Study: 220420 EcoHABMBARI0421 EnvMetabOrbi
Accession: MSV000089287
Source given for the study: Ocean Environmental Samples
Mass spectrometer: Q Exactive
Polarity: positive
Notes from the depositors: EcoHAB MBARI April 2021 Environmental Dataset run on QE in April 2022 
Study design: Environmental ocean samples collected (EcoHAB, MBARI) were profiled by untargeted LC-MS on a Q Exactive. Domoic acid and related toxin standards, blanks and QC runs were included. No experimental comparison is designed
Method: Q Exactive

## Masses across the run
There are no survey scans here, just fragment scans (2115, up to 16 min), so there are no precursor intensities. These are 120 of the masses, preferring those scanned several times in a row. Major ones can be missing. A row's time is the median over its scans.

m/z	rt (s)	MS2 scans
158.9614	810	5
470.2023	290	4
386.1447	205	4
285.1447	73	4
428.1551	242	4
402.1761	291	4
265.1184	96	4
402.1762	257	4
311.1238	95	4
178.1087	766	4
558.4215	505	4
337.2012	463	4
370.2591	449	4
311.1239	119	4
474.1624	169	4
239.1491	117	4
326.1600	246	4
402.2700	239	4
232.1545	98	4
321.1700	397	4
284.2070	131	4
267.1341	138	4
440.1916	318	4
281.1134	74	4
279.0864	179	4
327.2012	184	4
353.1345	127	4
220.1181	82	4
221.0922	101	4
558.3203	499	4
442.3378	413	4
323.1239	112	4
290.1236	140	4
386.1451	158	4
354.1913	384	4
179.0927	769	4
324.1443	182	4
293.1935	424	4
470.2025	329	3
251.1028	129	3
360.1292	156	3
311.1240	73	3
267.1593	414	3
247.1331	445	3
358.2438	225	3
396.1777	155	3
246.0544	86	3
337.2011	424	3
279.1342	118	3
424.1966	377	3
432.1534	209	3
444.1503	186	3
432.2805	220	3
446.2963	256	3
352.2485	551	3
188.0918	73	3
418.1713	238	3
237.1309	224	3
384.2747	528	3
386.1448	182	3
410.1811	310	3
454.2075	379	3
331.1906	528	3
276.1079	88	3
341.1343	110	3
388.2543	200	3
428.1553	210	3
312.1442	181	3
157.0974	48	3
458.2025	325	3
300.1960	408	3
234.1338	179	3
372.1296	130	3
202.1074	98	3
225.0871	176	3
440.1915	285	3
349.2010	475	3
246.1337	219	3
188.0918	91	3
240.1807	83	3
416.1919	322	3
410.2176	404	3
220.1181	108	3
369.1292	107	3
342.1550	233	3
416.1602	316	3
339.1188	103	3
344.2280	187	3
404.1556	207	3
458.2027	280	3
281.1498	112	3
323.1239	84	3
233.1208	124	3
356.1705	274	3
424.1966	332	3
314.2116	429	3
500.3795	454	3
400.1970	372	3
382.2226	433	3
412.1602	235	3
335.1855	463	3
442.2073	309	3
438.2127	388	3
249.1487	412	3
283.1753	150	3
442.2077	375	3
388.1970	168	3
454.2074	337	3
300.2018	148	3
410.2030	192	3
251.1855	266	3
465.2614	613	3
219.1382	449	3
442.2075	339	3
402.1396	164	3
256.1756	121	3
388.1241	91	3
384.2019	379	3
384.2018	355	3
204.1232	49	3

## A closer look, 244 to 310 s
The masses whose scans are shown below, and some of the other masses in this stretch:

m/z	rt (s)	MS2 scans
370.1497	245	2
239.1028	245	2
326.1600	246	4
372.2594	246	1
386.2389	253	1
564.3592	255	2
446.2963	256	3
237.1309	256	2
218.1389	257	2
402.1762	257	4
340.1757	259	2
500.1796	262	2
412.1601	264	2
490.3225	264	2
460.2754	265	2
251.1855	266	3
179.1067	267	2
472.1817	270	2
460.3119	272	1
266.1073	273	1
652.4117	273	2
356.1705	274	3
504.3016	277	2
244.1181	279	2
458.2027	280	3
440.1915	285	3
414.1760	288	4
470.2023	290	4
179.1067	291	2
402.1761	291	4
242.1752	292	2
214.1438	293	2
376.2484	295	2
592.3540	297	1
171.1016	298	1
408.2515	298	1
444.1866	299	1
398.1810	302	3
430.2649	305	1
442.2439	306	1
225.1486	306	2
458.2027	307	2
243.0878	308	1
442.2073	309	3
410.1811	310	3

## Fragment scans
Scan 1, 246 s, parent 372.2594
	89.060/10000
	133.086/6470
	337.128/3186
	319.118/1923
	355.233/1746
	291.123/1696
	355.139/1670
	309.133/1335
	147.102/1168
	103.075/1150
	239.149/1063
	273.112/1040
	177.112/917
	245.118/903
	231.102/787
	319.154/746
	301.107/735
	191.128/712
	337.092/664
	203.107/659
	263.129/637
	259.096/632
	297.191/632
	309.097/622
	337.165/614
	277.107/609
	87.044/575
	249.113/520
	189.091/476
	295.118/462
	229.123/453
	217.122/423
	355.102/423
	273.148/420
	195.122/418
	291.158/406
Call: C16H38NO8+; most likely C16H34O8 as [M+NH4]+. No structure assigned. Estimated probability 0.99. Class: Organooxygen compounds.
Peak formulas, by exact mass: 87.044 C4H7O2+; 89.060 C4H9O2+; 103.075 C5H11O2+; 133.086 C6H13O3+; 147.102 C7H15O3+; 177.112 C8H17O4+; 189.091 C12H13O2+; 191.128 C9H19O4+; 195.122 C8H19O5+ (C8H19NO3 lost); 203.107 C13H15O2+; 239.149 C10H23O6+ (C6H15NO2 lost); 297.191 C13H29O7+ (C3H9NO lost); 355.233 C16H35O8+ (NH3 lost)

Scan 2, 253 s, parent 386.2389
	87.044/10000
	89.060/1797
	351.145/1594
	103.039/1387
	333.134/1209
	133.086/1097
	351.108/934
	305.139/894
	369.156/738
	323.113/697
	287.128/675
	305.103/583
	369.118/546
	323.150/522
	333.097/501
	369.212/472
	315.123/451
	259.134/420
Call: C16H36NO9+; most likely C16H32O9 as [M+NH4]+. No structure assigned. Estimated probability 0.96.
Peak formulas, by exact mass: 87.044 C4H7O2+; 89.060 C4H9O2+; 103.039 C4H7O3+; 133.086 C6H13O3+; 369.212 C16H33O9+ (NH3 lost)

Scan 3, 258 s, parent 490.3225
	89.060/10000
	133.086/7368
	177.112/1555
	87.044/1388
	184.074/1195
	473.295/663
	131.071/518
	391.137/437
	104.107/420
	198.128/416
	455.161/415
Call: C21H48NO11+; most likely C21H44O11 as [M+NH4]+. No structure assigned. Estimated probability 0.94. Class: Organooxygen compounds.
Peak formulas, by exact mass: 87.044 C4H7O2+; 89.060 C4H9O2+; 131.071 C6H11O3+; 133.086 C6H13O3+; 177.112 C8H17O4+; 198.128 C14H16N+; 473.295 C21H45O11+ (NH3 lost)

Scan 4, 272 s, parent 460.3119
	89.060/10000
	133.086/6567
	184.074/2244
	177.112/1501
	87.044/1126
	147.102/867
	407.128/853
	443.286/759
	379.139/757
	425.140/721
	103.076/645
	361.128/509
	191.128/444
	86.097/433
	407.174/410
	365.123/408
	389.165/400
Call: C20H46NO10+; most likely C20H42O10 as [M+NH4]+. No structure assigned. Estimated probability 0.95. Class: Organooxygen compounds.
Peak formulas, by exact mass: 87.044 C4H7O2+; 89.060 C4H9O2+; 103.076 C5H11O2+; 133.086 C6H13O3+; 147.102 C7H15O3+; 177.112 C8H17O4+; 191.128 C9H19O4+; 443.286 C20H43O10+ (NH3 lost)

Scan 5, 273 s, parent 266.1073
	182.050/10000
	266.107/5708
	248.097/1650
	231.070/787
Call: The ion is C11H16N5OS+. Estimated probability 1.00. Class: Imidazopyrimidines.
Peak formulas, by exact mass: 182.050 C6H8N5S+ (C5H8O lost); 231.070 C11H11N4S+ (H2O + NH3 lost); 248.097 C11H14N5S+ (H2O lost); 266.107 C11H16N5OS+ precursor

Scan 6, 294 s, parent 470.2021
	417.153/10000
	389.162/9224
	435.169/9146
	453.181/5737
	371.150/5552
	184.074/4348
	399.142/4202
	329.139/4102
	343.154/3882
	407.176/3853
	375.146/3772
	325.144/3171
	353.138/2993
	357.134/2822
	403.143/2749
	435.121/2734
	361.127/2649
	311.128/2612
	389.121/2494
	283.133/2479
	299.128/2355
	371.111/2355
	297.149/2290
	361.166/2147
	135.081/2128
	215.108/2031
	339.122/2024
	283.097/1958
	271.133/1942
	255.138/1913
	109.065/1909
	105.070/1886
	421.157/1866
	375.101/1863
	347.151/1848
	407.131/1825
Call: Low-mass fragments fit 135.081 C9H11O+, 109.065 C7H9O+, 105.070 C8H9+. No confident formula. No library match.

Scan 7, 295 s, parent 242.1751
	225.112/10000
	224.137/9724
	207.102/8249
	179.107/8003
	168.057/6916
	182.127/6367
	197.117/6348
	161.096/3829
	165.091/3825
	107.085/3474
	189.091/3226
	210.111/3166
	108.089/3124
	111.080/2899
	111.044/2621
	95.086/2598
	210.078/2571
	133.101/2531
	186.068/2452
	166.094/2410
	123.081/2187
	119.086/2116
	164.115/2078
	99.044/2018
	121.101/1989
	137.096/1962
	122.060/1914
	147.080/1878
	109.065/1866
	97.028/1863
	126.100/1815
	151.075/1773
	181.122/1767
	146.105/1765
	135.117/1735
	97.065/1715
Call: Tentative composition C13H24NO3+.

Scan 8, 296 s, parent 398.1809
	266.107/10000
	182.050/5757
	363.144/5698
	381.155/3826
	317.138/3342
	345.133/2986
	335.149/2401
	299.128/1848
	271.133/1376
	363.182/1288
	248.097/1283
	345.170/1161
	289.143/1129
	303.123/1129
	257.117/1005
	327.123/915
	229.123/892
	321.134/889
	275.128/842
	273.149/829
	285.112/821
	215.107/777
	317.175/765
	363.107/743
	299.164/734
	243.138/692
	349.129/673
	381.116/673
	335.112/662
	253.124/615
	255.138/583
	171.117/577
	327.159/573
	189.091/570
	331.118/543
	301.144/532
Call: C19H28NO8+; most likely C19H24O8 as [M+NH4]+. No structure assigned. Estimated probability 0.98.
Peak formulas, by exact mass: 171.117 C13H15+; 189.091 C12H13O2+; 215.107 C14H15O2+ (C5H13NO6 lost); 229.123 C15H17O2+ (C4H11NO6 lost); 243.138 C16H19O2+ (C3H9NO6 lost); 253.124 C17H17O2+; 255.138 C17H19O2+; 257.117 C16H17O3+; 271.133 C17H19O3+; 273.149 C17H21O3+ (C2H7NO5 lost); 275.128 C16H19O4+ (C3H9NO4 lost); 285.112 C17H17O4+; 289.143 C17H21O4+ (C2H7NO4 lost); 299.128 C18H19O4+; 301.144 C18H21O4+; 303.123 C17H19O5+; 317.138 C18H21O5+; 321.134 C17H21O6+ (C2H7NO2 lost); 327.123 C19H19O5+; 331.118 C18H19O6+; 335.112 C17H19O7+; 335.149 C18H23O6+ (CH5NO2 lost); 345.133 C19H21O6+ (2 H2O + NH3 lost); 349.129 C18H21O7+; 363.144 C19H23O7+ (H2O + NH3 lost); 381.155 C19H25O8+ (NH3 lost)

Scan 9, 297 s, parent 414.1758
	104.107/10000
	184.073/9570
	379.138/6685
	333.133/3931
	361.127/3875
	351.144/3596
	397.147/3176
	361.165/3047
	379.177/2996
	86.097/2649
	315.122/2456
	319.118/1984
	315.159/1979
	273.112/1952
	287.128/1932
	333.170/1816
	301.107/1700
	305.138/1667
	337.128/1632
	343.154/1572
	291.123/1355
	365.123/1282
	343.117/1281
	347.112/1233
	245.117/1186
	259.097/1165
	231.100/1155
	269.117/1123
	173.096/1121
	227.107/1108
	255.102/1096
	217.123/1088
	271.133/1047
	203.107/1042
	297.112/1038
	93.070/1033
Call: Losses from the precursor: H2O + NH3 to 379.138. Low-mass fragments fit 104.107 C5H14NO+, 93.070 C7H9+, 86.097 C5H12N+. Possible markers: 104.107 (choline). No confident formula. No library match.

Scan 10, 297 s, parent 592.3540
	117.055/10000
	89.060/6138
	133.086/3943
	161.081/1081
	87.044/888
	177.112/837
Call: Likely COC(=O)COCCOCCOCCOCCOCCOCCOCCOCCOCCOCCOCCO (C25H50O14, [M+NH4]+). Estimated probability 0.74. Class: Carboxylic acids and derivatives.
Chance of each structure for C25H50O14 [M+NH4]+: COC(=O)COCCOCCOCCOCCOCCOCCOCCOCCOCCOCCOCCO, p=0.74; not listed, p=0.26
Peak formulas, by exact mass: 87.044 C4H7O2+; 89.060 C4H9O2+ (*CCOCCO); 117.055 C5H9O3+; 133.086 C6H13O3+ (*CCOCCOCCO); 161.081 C7H13O4+; 177.112 C8H17O4+ (*CCOCCOCCOCCO)

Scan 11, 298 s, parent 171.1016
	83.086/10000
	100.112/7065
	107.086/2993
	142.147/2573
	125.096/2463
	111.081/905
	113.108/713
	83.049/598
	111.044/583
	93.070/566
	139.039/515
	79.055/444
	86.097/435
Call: C9H15O3+; most likely C9H14O3 as [M+H]+. No structure assigned. Estimated probability 0.73.
Peak formulas, by exact mass: 79.055 C6H7+ (C3H8O3 lost); 83.049 C5H7O+ (C4H8O2 lost); 83.086 C6H11+ (C3H4O3 lost); 93.070 C7H9+ (C2H6O3 lost); 107.086 C8H11+ (CH2O2 + H2O lost); 111.044 C6H7O2+ (C3H8O lost); 111.081 C7H11O+ (C2H4O2 lost); 125.096 C8H13O+ (CH2O2 lost)

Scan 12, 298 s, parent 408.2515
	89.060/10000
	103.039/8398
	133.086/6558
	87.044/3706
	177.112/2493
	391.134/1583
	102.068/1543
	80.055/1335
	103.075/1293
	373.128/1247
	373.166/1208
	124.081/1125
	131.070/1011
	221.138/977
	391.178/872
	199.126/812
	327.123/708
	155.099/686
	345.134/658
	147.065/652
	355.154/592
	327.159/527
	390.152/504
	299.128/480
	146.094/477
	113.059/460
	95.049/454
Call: Low-mass fragments fit 147.065 C6H11O4+, 133.086 C6H13O3+, 131.070 C6H11O3+, 103.075 C5H11O2+, 103.039 C4H7O3+, 89.060 C4H9O2+, 87.044 C4H7O2+. Possible markers: 133.086 (polyethylene glycol unit), 89.060 (polyethylene glycol unit). Candidate ion formulas, none certain: C19H39NO6P+ 0.16. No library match.

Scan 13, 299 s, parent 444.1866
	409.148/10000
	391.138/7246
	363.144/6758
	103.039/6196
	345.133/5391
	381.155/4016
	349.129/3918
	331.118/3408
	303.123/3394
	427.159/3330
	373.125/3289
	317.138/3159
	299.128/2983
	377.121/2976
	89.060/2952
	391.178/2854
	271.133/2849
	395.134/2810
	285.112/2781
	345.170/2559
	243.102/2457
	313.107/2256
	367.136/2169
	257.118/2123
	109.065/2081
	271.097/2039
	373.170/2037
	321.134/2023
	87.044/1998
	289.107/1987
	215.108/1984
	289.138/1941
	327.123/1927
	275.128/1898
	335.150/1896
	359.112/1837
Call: C20H30NO10+; most likely C20H26O10 as [M+NH4]+. No structure assigned. Estimated probability 0.96.
Peak formulas, by exact mass: 87.044 C4H7O2+; 89.060 C4H9O2+; 103.039 C4H7O3+; 109.065 C7H9O+; 215.108 C14H15O2+; 243.102 C15H15O3+; 271.133 C17H19O3+; 275.128 C16H19O4+ (C4H11NO6 lost); 285.112 C17H17O4+; 299.128 C18H19O4+; 303.123 C17H19O5+; 313.107 C18H17O5+; 317.138 C18H21O5+; 321.134 C17H21O6+ (C3H9NO4 lost); 327.123 C19H19O5+; 331.118 C18H19O6+; 335.150 C18H23O6+ (C2H7NO4 lost); 345.133 C19H21O6+; 349.129 C18H21O7+; 359.112 C19H19O7+; 363.144 C19H23O7+; 381.155 C19H25O8+ (CH5NO2 lost); 391.138 C20H23O8+ (2 H2O + NH3 lost); 395.134 C19H23O9+

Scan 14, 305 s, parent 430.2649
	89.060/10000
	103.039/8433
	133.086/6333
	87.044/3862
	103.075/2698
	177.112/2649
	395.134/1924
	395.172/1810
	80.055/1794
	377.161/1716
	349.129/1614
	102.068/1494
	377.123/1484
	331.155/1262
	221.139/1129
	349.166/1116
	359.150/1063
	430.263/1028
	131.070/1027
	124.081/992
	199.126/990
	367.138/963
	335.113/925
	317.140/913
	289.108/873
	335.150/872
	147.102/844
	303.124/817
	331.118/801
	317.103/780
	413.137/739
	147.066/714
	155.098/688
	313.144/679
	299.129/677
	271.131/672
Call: C18H40NO10+; most likely C18H36O10 as [M+NH4]+. No structure assigned. Estimated probability 0.78.
Chance of each structure for C18H36O10 [M+NH4]+: CCOC(=O)COCCOCCOCCOCCOCCOCCOCCO, p=0.06; COC(=O)CCOCCOCCOCCOCCOCCOCCOCCO, p=0.06; not listed, p=0.88
Peak formulas, by exact mass: 87.044 C4H7O2+; 89.060 C4H9O2+; 103.039 C4H7O3+; 103.075 C5H11O2+; 131.070 C6H11O3+; 133.086 C6H13O3+; 147.066 C6H11O4+; 147.102 C7H15O3+; 177.112 C8H17O4+; 221.139 C10H21O5+; 430.263 C18H40NO10+ precursor

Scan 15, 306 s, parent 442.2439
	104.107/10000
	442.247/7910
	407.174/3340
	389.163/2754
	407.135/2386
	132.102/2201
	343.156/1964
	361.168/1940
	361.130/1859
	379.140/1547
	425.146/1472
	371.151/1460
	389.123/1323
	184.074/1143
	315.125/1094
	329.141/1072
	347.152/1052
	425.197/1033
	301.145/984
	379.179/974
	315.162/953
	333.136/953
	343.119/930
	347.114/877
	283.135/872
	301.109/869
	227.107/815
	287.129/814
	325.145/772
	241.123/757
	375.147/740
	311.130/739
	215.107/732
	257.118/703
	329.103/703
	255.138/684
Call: Low-mass fragments fit 132.102 C6H14NO2+, 104.107 C5H14NO+. Possible markers: 104.107 (choline). No confident formula. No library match.

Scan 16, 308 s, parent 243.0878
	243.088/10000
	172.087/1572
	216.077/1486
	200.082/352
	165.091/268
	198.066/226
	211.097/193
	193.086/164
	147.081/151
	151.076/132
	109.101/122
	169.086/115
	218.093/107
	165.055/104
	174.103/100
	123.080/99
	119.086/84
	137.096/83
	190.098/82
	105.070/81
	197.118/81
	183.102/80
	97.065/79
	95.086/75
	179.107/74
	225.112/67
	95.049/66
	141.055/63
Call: [M+H]+ of C12H10N4O2; probably lumichrome, Cc1cc2nc3[nH]c(=O)[nH]c(=O)c3nc2cc1C or a near isomer. Estimated probability 0.89. Class: Pteridines and derivatives.
Peak formulas, by exact mass: 95.049 C6H7O+ (C6H4N4O lost); 105.070 C8H9+ (C4H2N4O2 lost); 119.086 C9H11+ (C3N4O2 lost); 147.081 C10H11O+ (C2N4O lost); 172.087 C10H10N3+ (C2HNO2 lost); 198.066 C11H8N3O+ (CH3NO lost); 200.082 C11H10N3O+ (HNCO lost); 216.077 C11H10N3O2+ (HCN lost); 243.088 C12H11N4O2+ precursor

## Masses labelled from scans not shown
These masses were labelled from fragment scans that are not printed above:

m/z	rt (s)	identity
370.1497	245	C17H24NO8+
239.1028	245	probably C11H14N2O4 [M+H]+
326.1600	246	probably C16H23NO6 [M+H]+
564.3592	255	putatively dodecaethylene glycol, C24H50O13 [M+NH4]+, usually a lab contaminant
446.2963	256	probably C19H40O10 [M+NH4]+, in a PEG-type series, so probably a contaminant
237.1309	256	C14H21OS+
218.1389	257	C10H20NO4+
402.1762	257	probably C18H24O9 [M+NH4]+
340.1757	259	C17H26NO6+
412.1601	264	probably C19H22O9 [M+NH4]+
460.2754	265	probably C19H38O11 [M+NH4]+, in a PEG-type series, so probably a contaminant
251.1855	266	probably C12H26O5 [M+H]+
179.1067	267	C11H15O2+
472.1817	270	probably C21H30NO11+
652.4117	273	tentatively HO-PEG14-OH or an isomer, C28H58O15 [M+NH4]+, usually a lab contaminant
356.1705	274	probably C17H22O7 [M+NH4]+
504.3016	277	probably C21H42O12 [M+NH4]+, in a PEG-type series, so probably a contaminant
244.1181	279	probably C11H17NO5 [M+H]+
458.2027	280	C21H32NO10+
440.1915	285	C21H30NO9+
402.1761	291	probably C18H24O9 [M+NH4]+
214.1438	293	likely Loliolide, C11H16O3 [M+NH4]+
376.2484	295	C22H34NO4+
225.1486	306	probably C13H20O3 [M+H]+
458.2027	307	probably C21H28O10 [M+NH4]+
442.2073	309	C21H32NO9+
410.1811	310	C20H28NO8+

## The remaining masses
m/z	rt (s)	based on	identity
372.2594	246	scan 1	probably C16H34O8 [M+NH4]+
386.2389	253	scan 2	probably C16H32O9 [M+NH4]+
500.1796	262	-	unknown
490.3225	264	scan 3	probably C21H44O11 [M+NH4]+, in a PEG-type series, so probably a contaminant
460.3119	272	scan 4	probably C20H42O10 [M+NH4]+
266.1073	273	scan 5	C11H16N5OS+
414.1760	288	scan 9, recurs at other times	unknown (perhaps background, or a peak's tail)
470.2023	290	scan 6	unknown
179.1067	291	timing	probably [M+H-H2O]+ of the molecule that gives 214.1438 (likely Loliolide)
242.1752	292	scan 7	tentatively C13H24NO3+
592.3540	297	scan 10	likely COC(=O)COCCOCCOCCOCCOCCOCCOCCOCCOCCOCCOCCO, C25H50O14 [M+NH4]+, usually a lab contaminant
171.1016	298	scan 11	probably C9H14O3 [M+H]+
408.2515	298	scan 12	unknown
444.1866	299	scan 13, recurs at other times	probably C20H26O10 [M+NH4]+ (perhaps background, or a peak's tail)
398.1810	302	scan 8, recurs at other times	probably C19H24O8 [M+NH4]+ (perhaps background, or a peak's tail)
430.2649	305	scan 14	probably C18H36O10 [M+NH4]+
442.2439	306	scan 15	unknown
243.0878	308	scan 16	likely lumichrome or an isomer, C12H10N4O2 [M+H]+

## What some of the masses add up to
- At 293 s, 2 masses probably come from one molecule, likely Loliolide (C11H16O3): 214.1438 [M+NH4]+ and 179.1067 [M+H-H2O]+.